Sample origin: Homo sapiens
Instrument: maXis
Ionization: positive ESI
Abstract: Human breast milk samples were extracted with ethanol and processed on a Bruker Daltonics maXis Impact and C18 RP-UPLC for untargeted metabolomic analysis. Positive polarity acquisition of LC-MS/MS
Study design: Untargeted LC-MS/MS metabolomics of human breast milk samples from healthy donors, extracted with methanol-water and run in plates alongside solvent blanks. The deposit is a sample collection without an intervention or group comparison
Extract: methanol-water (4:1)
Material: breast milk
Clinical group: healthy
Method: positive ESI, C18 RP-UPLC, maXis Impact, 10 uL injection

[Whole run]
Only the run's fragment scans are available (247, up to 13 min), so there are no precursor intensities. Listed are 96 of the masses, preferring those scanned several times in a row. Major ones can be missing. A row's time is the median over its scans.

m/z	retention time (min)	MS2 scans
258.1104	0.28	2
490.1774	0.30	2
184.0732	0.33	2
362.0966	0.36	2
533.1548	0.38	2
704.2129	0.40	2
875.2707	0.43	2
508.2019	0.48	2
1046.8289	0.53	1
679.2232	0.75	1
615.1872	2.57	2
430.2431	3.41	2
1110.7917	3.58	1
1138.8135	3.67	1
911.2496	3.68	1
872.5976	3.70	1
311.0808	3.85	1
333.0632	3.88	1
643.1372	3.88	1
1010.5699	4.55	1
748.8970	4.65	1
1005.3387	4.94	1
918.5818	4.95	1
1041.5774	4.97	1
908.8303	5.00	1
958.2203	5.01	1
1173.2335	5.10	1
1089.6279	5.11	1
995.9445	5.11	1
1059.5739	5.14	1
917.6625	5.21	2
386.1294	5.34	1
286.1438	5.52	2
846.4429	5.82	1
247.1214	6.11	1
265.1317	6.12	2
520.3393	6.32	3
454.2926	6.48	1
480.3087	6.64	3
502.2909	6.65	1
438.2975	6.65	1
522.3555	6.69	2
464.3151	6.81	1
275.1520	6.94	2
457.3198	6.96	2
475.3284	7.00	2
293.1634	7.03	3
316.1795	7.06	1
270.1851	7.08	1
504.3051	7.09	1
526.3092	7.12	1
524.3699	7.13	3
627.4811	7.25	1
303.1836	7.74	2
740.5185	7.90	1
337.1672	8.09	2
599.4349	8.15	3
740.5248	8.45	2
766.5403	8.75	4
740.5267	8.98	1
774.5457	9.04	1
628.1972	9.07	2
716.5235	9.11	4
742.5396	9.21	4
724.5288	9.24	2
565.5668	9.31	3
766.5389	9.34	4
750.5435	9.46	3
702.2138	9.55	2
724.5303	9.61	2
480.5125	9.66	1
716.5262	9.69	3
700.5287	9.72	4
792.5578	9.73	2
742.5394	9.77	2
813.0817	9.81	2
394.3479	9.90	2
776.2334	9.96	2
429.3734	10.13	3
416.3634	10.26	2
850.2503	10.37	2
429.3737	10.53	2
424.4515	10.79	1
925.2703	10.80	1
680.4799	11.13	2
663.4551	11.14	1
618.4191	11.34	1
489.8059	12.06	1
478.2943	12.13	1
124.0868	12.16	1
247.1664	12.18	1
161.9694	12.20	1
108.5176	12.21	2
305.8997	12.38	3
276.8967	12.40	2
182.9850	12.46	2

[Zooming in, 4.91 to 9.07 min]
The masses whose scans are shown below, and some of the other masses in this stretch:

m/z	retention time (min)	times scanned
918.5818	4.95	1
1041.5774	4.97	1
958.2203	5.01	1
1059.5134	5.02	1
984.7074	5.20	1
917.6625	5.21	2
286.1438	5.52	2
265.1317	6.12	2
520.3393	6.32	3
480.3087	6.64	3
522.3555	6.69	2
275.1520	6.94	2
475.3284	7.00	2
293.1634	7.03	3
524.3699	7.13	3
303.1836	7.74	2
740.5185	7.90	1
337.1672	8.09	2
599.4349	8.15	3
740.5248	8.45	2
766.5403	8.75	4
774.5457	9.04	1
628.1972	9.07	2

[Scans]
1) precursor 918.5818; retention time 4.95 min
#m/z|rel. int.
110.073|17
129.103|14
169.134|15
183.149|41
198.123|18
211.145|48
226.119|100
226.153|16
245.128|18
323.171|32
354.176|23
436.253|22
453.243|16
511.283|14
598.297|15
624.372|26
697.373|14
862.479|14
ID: By mass alone: 169.134 C9H17N2O+, 129.103 C6H13N2O+. No formula scored well. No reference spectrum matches.

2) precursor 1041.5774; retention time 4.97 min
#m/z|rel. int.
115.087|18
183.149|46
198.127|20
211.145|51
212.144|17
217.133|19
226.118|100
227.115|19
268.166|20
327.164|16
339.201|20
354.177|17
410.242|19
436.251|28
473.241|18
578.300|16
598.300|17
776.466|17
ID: Ion formula probably C54H77N10O11+. This ion alone may not settle the call. Confidence 0.68.
Peak assignments:
- 115.087 C5H11N2O+
- 183.149 C10H19N2O+
- 211.145 C11H19N2O2+
- 212.144 C15H18N+
- 217.133 C13H17N2O+
- 226.118 C10H16N3O3+
- 227.115 C9H15N4O3+
- 268.166 C13H22N3O3+

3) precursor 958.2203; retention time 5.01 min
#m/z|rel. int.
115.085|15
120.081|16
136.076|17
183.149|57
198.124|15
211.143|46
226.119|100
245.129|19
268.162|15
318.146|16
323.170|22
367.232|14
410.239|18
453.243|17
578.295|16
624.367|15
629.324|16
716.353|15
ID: By mass alone: 136.076 C8H10NO+, 120.081 C8H10N+. Commonly read as 136.076 (tyrosine immonium), 120.081 (phenylalanine immonium), though other structures fit. No formula scored well. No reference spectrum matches.

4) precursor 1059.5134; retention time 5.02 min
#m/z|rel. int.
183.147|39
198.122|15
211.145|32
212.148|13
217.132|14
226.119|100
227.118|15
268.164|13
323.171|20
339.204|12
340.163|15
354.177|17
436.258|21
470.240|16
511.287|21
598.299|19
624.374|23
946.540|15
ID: No formula scored well. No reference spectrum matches.

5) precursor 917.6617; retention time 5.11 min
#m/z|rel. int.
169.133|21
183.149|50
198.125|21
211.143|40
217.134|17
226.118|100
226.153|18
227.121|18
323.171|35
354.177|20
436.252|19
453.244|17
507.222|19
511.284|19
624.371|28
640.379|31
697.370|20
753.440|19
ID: No formula scored well. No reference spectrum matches.

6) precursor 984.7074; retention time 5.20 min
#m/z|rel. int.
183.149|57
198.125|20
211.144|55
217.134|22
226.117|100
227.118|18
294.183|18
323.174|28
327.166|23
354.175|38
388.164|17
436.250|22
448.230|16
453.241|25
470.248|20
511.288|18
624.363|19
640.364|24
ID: No formula scored well. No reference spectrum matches.

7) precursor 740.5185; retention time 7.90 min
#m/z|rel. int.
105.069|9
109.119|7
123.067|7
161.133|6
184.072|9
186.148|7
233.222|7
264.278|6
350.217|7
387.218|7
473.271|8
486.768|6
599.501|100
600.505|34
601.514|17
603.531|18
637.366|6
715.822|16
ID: Ion formula probably C41H75NO8P+. Confidence 0.76.
Peak assignments:
- 105.069 C8H9+
- 161.133 C12H17+
- 186.148 C10H20NO2+
- 387.218 C23H31O5+
- 599.501 C39H67O4+

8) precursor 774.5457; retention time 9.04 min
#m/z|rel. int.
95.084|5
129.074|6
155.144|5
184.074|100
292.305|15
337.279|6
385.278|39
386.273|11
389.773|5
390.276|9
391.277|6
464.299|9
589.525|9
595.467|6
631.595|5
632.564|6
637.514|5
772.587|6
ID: Ion formula probably C45H77NO7P+. Confidence 0.59.
Peak assignments:
- 155.144 C10H19O+
- 184.074 C5H15NO4P+
- 385.278 C28H35N+•
- 390.276 C20H41NO4P+
- 595.467 C32H68O7P+

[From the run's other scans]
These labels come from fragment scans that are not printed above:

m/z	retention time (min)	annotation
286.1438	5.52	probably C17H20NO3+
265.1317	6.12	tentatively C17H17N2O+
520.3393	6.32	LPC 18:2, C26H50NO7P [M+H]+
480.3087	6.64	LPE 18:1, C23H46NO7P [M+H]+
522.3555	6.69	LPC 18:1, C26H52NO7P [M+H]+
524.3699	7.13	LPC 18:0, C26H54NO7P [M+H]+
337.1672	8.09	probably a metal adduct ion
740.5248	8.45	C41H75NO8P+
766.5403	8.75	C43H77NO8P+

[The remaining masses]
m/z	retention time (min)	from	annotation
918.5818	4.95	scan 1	unassigned
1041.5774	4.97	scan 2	tentatively C54H77N10O11+
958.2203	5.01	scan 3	unassigned
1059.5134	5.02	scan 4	unassigned
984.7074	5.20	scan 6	unassigned
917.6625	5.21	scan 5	unassigned
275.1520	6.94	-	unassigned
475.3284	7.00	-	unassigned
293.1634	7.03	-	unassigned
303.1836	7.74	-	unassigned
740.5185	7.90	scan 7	tentatively C41H75NO8P+
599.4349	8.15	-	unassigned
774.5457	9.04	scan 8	tentatively C45H77NO7P+
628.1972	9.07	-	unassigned